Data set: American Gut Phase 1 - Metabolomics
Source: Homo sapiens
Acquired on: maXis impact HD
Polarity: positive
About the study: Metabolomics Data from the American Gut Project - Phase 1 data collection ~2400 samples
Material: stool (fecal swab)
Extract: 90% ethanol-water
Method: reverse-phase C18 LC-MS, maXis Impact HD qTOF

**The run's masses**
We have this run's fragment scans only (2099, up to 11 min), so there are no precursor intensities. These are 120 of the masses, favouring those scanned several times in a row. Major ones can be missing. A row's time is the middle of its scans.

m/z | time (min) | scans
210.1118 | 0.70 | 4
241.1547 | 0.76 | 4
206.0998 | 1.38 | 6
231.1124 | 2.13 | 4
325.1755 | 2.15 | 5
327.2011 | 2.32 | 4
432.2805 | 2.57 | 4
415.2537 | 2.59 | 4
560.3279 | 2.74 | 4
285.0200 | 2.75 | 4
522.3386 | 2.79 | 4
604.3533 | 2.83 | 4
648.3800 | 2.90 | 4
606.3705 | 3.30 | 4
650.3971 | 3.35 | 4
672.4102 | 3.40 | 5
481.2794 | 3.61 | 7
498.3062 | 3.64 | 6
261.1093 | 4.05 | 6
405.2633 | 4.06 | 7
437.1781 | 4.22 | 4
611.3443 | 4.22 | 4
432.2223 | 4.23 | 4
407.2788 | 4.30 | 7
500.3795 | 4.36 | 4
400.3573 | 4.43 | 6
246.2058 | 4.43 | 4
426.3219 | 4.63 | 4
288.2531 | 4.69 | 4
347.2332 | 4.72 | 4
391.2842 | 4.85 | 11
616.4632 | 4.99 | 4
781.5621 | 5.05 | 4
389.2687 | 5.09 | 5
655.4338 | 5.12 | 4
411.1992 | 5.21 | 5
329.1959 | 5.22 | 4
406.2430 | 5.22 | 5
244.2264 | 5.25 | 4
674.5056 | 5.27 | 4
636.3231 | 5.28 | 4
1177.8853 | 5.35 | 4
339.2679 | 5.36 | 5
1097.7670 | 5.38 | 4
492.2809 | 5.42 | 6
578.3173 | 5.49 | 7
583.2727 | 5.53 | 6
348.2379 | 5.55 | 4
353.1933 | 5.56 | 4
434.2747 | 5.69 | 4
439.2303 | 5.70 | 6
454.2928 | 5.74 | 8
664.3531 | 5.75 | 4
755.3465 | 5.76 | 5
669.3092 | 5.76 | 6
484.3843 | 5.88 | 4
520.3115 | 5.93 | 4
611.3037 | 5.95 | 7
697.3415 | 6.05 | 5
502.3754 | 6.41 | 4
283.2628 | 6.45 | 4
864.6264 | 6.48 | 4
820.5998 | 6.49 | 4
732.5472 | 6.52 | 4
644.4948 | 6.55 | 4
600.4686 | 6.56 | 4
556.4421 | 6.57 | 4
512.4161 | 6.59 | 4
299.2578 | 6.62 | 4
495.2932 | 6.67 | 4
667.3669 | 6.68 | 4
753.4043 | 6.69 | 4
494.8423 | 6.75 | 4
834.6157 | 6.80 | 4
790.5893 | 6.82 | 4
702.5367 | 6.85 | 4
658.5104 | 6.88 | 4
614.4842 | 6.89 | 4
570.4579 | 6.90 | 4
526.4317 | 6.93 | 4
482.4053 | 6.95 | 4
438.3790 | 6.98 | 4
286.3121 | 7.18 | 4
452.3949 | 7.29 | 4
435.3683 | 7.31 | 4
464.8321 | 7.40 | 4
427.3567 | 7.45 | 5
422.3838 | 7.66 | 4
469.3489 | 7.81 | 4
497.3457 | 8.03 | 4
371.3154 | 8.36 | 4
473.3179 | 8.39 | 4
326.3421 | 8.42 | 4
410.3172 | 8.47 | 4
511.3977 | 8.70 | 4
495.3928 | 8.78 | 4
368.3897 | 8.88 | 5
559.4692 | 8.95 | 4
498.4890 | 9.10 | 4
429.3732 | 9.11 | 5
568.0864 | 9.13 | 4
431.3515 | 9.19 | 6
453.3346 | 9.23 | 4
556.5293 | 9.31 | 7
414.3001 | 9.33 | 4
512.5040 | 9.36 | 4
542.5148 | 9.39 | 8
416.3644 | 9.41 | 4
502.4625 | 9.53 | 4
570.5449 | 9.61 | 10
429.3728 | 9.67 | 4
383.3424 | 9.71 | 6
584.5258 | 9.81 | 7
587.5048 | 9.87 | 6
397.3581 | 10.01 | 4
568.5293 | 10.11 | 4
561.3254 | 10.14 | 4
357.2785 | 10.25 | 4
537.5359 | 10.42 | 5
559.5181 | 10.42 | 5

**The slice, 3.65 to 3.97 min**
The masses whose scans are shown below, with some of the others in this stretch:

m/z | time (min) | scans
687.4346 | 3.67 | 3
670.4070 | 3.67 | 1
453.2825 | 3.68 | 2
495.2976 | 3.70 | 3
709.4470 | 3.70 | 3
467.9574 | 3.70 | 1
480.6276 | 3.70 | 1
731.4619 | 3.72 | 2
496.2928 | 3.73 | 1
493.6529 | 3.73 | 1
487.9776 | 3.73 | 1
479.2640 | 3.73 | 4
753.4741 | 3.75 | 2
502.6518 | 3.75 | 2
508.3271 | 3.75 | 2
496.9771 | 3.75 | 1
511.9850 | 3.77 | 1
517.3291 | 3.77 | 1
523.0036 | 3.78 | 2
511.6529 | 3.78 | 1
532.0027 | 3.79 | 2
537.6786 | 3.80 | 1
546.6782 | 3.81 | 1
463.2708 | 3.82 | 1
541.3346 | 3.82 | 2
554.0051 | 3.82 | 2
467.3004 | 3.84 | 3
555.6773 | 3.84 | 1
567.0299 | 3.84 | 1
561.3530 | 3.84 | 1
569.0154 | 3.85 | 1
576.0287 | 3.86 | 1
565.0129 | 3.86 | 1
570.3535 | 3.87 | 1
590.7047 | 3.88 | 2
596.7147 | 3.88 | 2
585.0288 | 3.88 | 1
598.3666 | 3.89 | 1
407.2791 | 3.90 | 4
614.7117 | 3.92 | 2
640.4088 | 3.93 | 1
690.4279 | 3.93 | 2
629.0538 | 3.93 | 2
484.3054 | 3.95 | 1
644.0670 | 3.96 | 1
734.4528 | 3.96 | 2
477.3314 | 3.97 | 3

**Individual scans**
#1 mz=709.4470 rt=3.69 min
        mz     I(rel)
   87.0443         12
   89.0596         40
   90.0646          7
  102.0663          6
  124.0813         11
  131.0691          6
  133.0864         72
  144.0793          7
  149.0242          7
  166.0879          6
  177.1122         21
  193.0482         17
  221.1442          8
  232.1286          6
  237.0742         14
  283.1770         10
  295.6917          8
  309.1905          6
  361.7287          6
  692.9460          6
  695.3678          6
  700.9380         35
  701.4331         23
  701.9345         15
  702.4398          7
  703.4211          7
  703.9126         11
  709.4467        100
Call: Best ion formula, uncertain: C34H65N2O13+. Another ion of the same compound would help confirm this.
Peak assignments: 87.0443 C4H7O2+; 89.0596 C4H9O2+; 131.0691 C6H11O3+; 133.0864 C6H13O3+; 193.0482 C10H9O4+; 237.0742 C12H13O5+; 283.1770 C15H25NO4+•; 309.1905 C14H29O7+; 709.4467 precursor

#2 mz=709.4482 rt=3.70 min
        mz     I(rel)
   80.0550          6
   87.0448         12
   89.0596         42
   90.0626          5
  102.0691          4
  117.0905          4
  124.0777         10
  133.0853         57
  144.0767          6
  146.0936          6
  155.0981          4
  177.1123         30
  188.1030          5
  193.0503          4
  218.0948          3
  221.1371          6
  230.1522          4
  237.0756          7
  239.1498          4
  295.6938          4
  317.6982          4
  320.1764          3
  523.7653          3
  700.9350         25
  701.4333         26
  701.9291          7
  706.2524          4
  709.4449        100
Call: Best ion formula, uncertain: C34H65N2O13+. Another ion of the same compound would help confirm this.
Peak assignments: 87.0448 C4H7O2+; 89.0596 C4H9O2+; 117.0905 C6H13O2+; 133.0853 C6H13O3+; 221.1371 C10H21O5+; 237.0756 C12H13O5+; 709.4449 precursor

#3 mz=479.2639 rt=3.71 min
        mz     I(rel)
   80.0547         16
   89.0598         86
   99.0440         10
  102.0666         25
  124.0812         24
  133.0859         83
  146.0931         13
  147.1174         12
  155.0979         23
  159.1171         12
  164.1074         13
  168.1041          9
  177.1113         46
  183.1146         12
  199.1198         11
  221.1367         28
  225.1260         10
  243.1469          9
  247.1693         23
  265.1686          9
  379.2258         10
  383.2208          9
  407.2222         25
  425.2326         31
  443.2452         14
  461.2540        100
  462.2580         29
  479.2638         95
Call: Best ion formula, uncertain: C26H39O8+.
Peak assignments: 89.0598 C4H9O2+; 99.0440 C5H7O2+; 133.0859 C6H13O3+; 147.1174 C11H15+; 159.1171 C12H15+; 225.1260 C16H17O+; 247.1693 C16H23O2+; 379.2258 C25H31O3+; 383.2208 C24H31O4+; 407.2222 C26H31O4+; 425.2326 C26H33O5+ (3 H2O lost); 461.2540 C26H37O7+ (H2O lost); 479.2638 precursor

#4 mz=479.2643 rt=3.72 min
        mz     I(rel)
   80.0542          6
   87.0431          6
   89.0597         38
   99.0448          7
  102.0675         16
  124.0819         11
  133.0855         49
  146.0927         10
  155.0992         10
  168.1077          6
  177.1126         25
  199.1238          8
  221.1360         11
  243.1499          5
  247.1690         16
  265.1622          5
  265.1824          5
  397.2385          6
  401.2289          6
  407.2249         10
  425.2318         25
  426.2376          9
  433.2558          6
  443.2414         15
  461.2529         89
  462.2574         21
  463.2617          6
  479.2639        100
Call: Best ion formula, uncertain: C26H39O8+.
Peak assignments: 87.0431 C4H7O2+; 89.0597 C4H9O2+; 99.0448 C5H7O2+; 133.0855 C6H13O3+; 247.1690 C16H23O2+; 425.2318 C26H33O5+ (3 H2O lost); 433.2558 C25H37O6+ (CH2O2 lost); 443.2414 C26H35O6+ (2 H2O lost); 461.2529 C26H37O7+ (H2O lost); 479.2639 precursor

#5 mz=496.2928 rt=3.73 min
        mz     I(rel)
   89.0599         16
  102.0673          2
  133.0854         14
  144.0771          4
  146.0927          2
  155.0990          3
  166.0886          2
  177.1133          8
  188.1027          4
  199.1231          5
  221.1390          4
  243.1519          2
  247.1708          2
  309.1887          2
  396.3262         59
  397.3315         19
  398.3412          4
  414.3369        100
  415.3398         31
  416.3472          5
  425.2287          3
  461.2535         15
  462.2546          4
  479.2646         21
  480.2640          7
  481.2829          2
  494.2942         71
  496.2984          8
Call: Mass differences fit NH3 to 479.2646. Small ions: 133.0854 C6H13O3+, 89.0599 C4H9O2+. Possible markers: 89.0599 (polyethylene glycol unit).

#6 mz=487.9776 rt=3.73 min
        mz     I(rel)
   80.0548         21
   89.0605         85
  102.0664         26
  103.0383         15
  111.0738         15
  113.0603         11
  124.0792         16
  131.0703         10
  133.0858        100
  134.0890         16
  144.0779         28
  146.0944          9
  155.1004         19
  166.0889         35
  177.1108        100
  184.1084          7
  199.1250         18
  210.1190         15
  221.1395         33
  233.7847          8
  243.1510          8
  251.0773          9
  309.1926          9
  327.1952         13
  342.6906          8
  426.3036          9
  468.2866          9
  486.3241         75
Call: Small ions: 133.0858 C6H13O3+, 131.0703 C6H11O3+, 103.0383 C4H7O3+. Possible markers: 133.0858 (polyethylene glycol unit).

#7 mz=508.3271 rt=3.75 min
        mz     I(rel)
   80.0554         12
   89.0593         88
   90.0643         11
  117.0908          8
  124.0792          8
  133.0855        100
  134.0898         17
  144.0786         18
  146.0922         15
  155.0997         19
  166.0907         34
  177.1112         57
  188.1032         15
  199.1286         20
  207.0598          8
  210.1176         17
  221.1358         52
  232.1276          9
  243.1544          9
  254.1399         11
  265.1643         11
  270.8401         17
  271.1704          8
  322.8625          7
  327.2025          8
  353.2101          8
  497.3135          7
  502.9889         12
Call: Best ion formula, uncertain: C28H46NO7+. A better scan would help confirm this.
Peak assignments: 117.0908 C6H13O2+; 265.1643 C12H25O6+

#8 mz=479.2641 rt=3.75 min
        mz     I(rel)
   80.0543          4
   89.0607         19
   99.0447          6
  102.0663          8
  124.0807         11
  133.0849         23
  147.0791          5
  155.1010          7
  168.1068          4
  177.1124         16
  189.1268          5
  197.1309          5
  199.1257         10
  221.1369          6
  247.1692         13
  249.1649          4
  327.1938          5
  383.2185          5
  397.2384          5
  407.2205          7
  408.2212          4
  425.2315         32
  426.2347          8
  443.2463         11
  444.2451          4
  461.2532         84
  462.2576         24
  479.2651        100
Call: Likely formula C26H38O8 ([M+H]+, ion C26H39O8+). A better scan would help confirm this.
Peak assignments: 99.0447 C5H7O2+; 133.0849 C6H13O3+; 147.0791 C10H11O+; 189.1268 C13H17O+; 221.1369 C10H21O5+; 247.1692 C16H23O2+; 327.1938 C21H27O3+ (C5H12O5 lost); 407.2205 C26H31O4+; 425.2315 C26H33O5+ (3 H2O lost); 461.2532 C26H37O7+ (H2O lost); 479.2651 precursor

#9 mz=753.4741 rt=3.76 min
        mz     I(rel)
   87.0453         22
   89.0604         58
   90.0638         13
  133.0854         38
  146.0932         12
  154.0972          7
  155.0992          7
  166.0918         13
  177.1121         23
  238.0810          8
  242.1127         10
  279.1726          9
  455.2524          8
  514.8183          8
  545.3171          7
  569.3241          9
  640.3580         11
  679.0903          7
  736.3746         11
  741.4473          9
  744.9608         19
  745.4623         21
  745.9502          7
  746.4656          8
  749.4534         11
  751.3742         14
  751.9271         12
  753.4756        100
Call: Best ion formula, uncertain: C36H74KO13+.

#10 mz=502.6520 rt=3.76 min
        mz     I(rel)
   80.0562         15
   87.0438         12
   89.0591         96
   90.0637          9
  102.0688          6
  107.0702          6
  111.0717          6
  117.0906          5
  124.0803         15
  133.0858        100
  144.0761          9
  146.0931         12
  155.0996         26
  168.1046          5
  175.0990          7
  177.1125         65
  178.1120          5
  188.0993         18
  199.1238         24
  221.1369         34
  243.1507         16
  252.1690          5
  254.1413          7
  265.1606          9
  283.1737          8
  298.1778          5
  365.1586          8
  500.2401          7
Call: Small ions: 144.0761 C5H10N3O2+, 133.0858 C6H13O3+, 117.0906 C6H13O2+, 107.0702 C4H11O3+, 89.0591 C4H9O2+, 87.0438 C4H7O2+. Possible markers: 133.0858 (polyethylene glycol unit), 89.0591 (polyethylene glycol unit).

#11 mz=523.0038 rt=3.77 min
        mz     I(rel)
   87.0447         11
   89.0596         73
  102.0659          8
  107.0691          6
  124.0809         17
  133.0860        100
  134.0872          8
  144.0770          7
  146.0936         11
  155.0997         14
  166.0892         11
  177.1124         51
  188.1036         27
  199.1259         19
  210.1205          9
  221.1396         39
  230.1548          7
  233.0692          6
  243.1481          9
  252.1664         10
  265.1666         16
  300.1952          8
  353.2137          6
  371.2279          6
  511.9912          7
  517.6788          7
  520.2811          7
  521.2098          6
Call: Small ions: 133.0860 C6H13O3+, 102.0659 C3H8N3O+, 89.0596 C4H9O2+. Possible markers: 133.0860 (polyethylene glycol unit), 89.0596 (polyethylene glycol unit).

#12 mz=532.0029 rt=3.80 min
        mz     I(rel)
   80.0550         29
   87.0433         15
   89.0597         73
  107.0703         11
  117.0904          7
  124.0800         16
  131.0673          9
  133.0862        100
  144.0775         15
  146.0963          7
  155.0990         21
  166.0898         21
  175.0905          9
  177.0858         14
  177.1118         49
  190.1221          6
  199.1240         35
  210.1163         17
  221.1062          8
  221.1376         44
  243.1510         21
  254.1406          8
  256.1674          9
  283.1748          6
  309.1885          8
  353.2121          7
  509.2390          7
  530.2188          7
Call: Small ions: 146.0963 C10H12N+, 133.0862 C6H13O3+, 107.0703 C4H11O3+, 89.0597 C4H9O2+, 87.0433 C4H7O2+. Possible markers: 133.0862 (polyethylene glycol unit), 89.0597 (polyethylene glycol unit).

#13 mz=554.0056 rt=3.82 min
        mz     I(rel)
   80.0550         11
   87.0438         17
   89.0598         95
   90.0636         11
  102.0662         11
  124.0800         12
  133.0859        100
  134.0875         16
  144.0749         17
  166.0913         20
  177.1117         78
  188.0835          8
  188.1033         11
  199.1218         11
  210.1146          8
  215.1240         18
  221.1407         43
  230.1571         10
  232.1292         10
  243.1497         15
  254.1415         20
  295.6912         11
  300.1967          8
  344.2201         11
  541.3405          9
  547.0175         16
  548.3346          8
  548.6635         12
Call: Small ions: 133.0859 C6H13O3+, 102.0662 C3H8N3O+, 89.0598 C4H9O2+, 87.0438 C4H7O2+. Possible markers: 133.0859 (polyethylene glycol unit), 89.0598 (polyethylene glycol unit).

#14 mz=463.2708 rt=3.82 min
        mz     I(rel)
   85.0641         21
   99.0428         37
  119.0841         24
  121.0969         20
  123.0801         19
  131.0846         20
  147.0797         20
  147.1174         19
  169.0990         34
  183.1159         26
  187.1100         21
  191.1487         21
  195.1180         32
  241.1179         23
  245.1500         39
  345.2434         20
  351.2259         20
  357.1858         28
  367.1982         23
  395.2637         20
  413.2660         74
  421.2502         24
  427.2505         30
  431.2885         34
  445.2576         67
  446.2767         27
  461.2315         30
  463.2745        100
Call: Mass differences fit 2 H2O to 427.2505. Small ions: 131.0846 C10H11+, 123.0801 C8H11O+, 121.0969 C4H13N2O2+.

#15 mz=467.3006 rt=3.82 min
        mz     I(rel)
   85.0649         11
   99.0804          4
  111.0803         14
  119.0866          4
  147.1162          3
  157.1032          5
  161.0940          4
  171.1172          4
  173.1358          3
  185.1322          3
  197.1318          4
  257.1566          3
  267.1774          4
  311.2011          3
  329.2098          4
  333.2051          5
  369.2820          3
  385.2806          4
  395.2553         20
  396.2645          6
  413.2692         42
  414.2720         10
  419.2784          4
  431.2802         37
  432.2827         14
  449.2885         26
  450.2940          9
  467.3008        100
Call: Likely formula C26H42O7 ([M+H]+, ion C26H43O7+). Likely class: Steroids and steroid derivatives.
Peak assignments: 85.0649 C5H9O+; 99.0804 C6H11O+; 111.0803 C7H11O+; 147.1162 C11H15+; 171.1172 C13H15+; 185.1322 C14H17+; 197.1318 C15H17+; 333.2051 C20H29O4+ (C6H14O3 lost); 396.2645 C26H36O3+•; 413.2692 C26H37O4+ (3 H2O lost); 419.2784 C25H39O5+ (CH4O2 lost); 449.2885 C26H41O6+ (H2O lost); 467.3008 precursor

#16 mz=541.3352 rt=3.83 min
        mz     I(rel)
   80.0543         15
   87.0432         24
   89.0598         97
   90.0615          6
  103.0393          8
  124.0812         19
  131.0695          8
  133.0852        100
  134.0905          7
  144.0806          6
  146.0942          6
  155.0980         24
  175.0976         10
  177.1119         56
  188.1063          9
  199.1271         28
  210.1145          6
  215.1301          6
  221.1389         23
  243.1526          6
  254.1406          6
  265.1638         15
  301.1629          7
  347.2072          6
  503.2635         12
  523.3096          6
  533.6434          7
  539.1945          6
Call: Small ions: 144.0806 C10H10N+, 103.0393 C4H7O3+, 89.0598 C4H9O2+, 87.0432 C4H7O2+. Possible markers: 89.0598 (polyethylene glycol unit).

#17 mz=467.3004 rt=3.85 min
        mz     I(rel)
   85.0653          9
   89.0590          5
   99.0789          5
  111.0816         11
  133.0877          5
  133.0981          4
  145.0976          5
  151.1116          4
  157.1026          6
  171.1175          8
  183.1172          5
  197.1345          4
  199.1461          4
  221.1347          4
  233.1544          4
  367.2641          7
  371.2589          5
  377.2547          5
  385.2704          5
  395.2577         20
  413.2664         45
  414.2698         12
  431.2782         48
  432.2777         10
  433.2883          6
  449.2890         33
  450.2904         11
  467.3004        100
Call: Likely formula C26H42O7 ([M+H]+, ion C26H43O7+). Likely class: Steroids and steroid derivatives.
Peak assignments: 85.0653 C5H9O+; 151.1116 C10H15O+; 183.1172 C14H15+; 395.2577 C26H35O3+; 413.2664 C26H37O4+ (3 H2O lost); 431.2782 C26H39O5+ (2 H2O lost); 449.2890 C26H41O6+ (H2O lost); 467.3004 precursor

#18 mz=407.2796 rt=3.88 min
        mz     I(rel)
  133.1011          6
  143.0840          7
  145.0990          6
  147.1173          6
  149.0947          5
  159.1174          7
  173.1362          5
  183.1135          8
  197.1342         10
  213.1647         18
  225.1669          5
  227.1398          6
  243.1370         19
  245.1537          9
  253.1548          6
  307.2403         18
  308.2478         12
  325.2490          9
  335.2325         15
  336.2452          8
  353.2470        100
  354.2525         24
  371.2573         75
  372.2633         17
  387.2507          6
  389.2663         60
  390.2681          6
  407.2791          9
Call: Tentatively 3-alpha-7-beta-12-keto, CC(CCC(=O)O)C1CCC2C3C(O)CC4CC(O)CCC4(C)C3CC(=O)C12C (C24H38O5, [M+H]+). Likely class: Steroids and steroid derivatives.
Peak assignments: 133.1011 C10H13+; 147.1173 C11H15+; 159.1174 C12H15+; 245.1537 C16H21O2+ (C8H18O3 lost); 307.2403 C23H31+; 308.2478 C23H32+•; 353.2470 C24H33O2+ (3 H2O lost); 371.2573 C24H35O3+ (2 H2O lost); 389.2663 C24H37O4+ (H2O lost); 407.2791 precursor
Possible structures for C24H38O5 [M+H]+ (probability): 3-alpha-7-beta-12-keto, CC(CCC(=O)O)C1CCC2C3C(O)CC4CC(O)CCC4(C)C3CC(=O)C12C 0.56; 3alpha,12beta-Dihydroxy-11-oxo-5beta-cholan-24-oic Acid, CC(CCC(=O)O)C1CCC2C3CCC4CC(O)CCC4(C)C3C(=O)C(O)C12C 0.05; CC(CCC(=O)O)C1CC(=O)C2C3CCC4CC(O)CCC4(C)C3CC(O)C12C 0.04; something else 0.35

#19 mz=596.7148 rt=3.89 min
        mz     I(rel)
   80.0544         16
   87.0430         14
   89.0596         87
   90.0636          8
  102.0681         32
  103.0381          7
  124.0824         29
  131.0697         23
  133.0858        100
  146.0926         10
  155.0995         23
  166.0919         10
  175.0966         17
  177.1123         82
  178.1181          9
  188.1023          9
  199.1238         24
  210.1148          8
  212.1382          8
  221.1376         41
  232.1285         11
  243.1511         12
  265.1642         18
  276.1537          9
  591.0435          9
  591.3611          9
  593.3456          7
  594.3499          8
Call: Small ions: 133.0858 C6H13O3+, 131.0697 C6H11O3+, 103.0381 C4H7O3+, 89.0596 C4H9O2+. Possible markers: 133.0858 (polyethylene glycol unit), 89.0596 (polyethylene glycol unit).

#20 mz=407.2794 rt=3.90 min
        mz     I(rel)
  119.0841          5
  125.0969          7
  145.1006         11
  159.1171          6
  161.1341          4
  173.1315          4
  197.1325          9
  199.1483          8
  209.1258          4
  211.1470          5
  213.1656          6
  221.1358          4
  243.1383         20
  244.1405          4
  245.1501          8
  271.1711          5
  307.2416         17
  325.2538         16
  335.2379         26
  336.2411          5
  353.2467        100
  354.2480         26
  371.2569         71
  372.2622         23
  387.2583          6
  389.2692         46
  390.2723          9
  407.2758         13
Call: Tentatively 3-alpha-7-beta-12-keto, CC(CCC(=O)O)C1CCC2C3C(O)CC4CC(O)CCC4(C)C3CC(=O)C12C (C24H38O5, [M+H]+). Likely class: Steroids and steroid derivatives.
Peak assignments: 145.1006 C11H13+; 159.1171 C12H15+; 173.1315 C13H17+; 197.1325 C15H17+; 199.1483 C15H19+; 211.1470 C16H19+; 307.2416 C23H31+; 353.2467 C24H33O2+ (3 H2O lost); 371.2569 C24H35O3+ (2 H2O lost); 389.2692 C24H37O4+ (H2O lost); 407.2758 precursor
Possible structures for C24H38O5 [M+H]+ (probability): 3-alpha-7-beta-12-keto, CC(CCC(=O)O)C1CCC2C3C(O)CC4CC(O)CCC4(C)C3CC(=O)C12C 0.56; 3alpha,12beta-Dihydroxy-11-oxo-5beta-cholan-24-oic Acid, CC(CCC(=O)O)C1CCC2C3CCC4CC(O)CCC4(C)C3C(=O)C(O)C12C 0.05; CC(CCC(=O)O)C1CC(=O)C2C3CCC4CC(O)CCC4(C)C3CC(O)C12C 0.04; something else 0.35

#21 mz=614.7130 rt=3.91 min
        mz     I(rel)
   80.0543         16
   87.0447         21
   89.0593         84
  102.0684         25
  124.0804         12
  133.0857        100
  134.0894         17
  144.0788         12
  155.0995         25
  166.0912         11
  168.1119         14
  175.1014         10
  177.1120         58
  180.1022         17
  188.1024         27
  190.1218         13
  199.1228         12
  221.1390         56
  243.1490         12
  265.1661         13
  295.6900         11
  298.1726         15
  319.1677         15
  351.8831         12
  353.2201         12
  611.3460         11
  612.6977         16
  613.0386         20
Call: Small ions: 133.0857 C6H13O3+, 89.0593 C4H9O2+. Possible markers: 133.0857 (polyethylene glycol unit), 89.0593 (polyethylene glycol unit).

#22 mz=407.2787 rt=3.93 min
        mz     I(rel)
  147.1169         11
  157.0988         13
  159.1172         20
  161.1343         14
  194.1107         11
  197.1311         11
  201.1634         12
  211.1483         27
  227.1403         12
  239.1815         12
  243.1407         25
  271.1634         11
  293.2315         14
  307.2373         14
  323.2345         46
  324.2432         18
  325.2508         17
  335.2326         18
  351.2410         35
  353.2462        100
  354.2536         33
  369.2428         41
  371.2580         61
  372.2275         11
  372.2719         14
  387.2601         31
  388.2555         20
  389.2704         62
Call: Likely formula C24H38O5 ([M+H]+, ion C24H39O5+).

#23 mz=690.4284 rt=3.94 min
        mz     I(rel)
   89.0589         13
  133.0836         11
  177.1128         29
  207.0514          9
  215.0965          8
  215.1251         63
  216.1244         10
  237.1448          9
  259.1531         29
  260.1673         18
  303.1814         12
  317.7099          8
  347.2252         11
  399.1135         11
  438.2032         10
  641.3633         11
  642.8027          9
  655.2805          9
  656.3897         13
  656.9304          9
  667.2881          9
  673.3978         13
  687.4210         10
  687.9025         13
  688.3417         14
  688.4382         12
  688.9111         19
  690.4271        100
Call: Best ion formula, uncertain: C31H64NO15+. A better scan would help confirm this.

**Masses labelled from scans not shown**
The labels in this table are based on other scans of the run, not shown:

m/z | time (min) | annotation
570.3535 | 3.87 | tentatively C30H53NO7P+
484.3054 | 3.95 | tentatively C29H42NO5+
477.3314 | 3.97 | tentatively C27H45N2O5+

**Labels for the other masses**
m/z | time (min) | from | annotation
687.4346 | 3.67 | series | likely a PEG-type polymer or detergent, one of a series with steps of C2H4O
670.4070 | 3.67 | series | likely a PEG-type polymer or detergent, one of a series with steps of C2H4O
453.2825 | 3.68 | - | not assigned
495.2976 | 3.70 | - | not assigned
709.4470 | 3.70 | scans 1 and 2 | tentatively C34H65N2O13+
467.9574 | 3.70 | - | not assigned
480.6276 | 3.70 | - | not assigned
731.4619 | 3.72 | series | likely a PEG-type polymer or detergent, one of a series with steps of C2H4O
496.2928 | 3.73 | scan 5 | not assigned
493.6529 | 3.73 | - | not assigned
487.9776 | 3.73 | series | likely a PEG-type polymer or detergent, one of a series with steps of C2H4O
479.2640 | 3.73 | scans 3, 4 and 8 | probably C26H38O8 [M+H]+
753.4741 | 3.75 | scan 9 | tentatively C36H74KO13+, in a PEG-type series, so probably a contaminant
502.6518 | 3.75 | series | likely a PEG-type polymer or detergent, one of a series with steps of C2H4O
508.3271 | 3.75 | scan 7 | tentatively C28H46NO7+
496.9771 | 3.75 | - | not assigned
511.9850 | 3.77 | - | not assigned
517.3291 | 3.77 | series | likely a PEG-type polymer or detergent, one of a series with steps of C2H4O
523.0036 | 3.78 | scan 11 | not assigned
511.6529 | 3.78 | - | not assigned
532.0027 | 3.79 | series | likely a PEG-type polymer or detergent, one of a series with steps of C2H4O
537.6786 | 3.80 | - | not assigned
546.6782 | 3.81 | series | likely a PEG-type polymer or detergent, one of a series with steps of C2H4O
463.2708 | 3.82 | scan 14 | not assigned
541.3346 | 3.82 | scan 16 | not assigned
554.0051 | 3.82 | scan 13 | not assigned
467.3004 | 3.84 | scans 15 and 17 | probably C26H42O7 [M+H]+
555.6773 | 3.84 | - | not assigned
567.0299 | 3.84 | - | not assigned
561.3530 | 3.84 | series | likely a PEG-type polymer or detergent, one of a series with steps of C2H4O
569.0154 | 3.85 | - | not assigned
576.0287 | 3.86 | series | likely a PEG-type polymer or detergent, one of a series with steps of C2H4O
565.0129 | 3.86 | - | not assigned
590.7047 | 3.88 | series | likely a PEG-type polymer or detergent, one of a series with steps of C2H4O
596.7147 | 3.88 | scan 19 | not assigned
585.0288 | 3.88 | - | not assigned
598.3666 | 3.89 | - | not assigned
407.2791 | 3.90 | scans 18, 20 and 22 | tentatively 3-alpha-7-beta-12-keto, C24H38O5 [M+H]+
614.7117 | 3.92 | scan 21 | not assigned
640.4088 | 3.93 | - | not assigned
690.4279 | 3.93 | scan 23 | tentatively C31H64NO15+
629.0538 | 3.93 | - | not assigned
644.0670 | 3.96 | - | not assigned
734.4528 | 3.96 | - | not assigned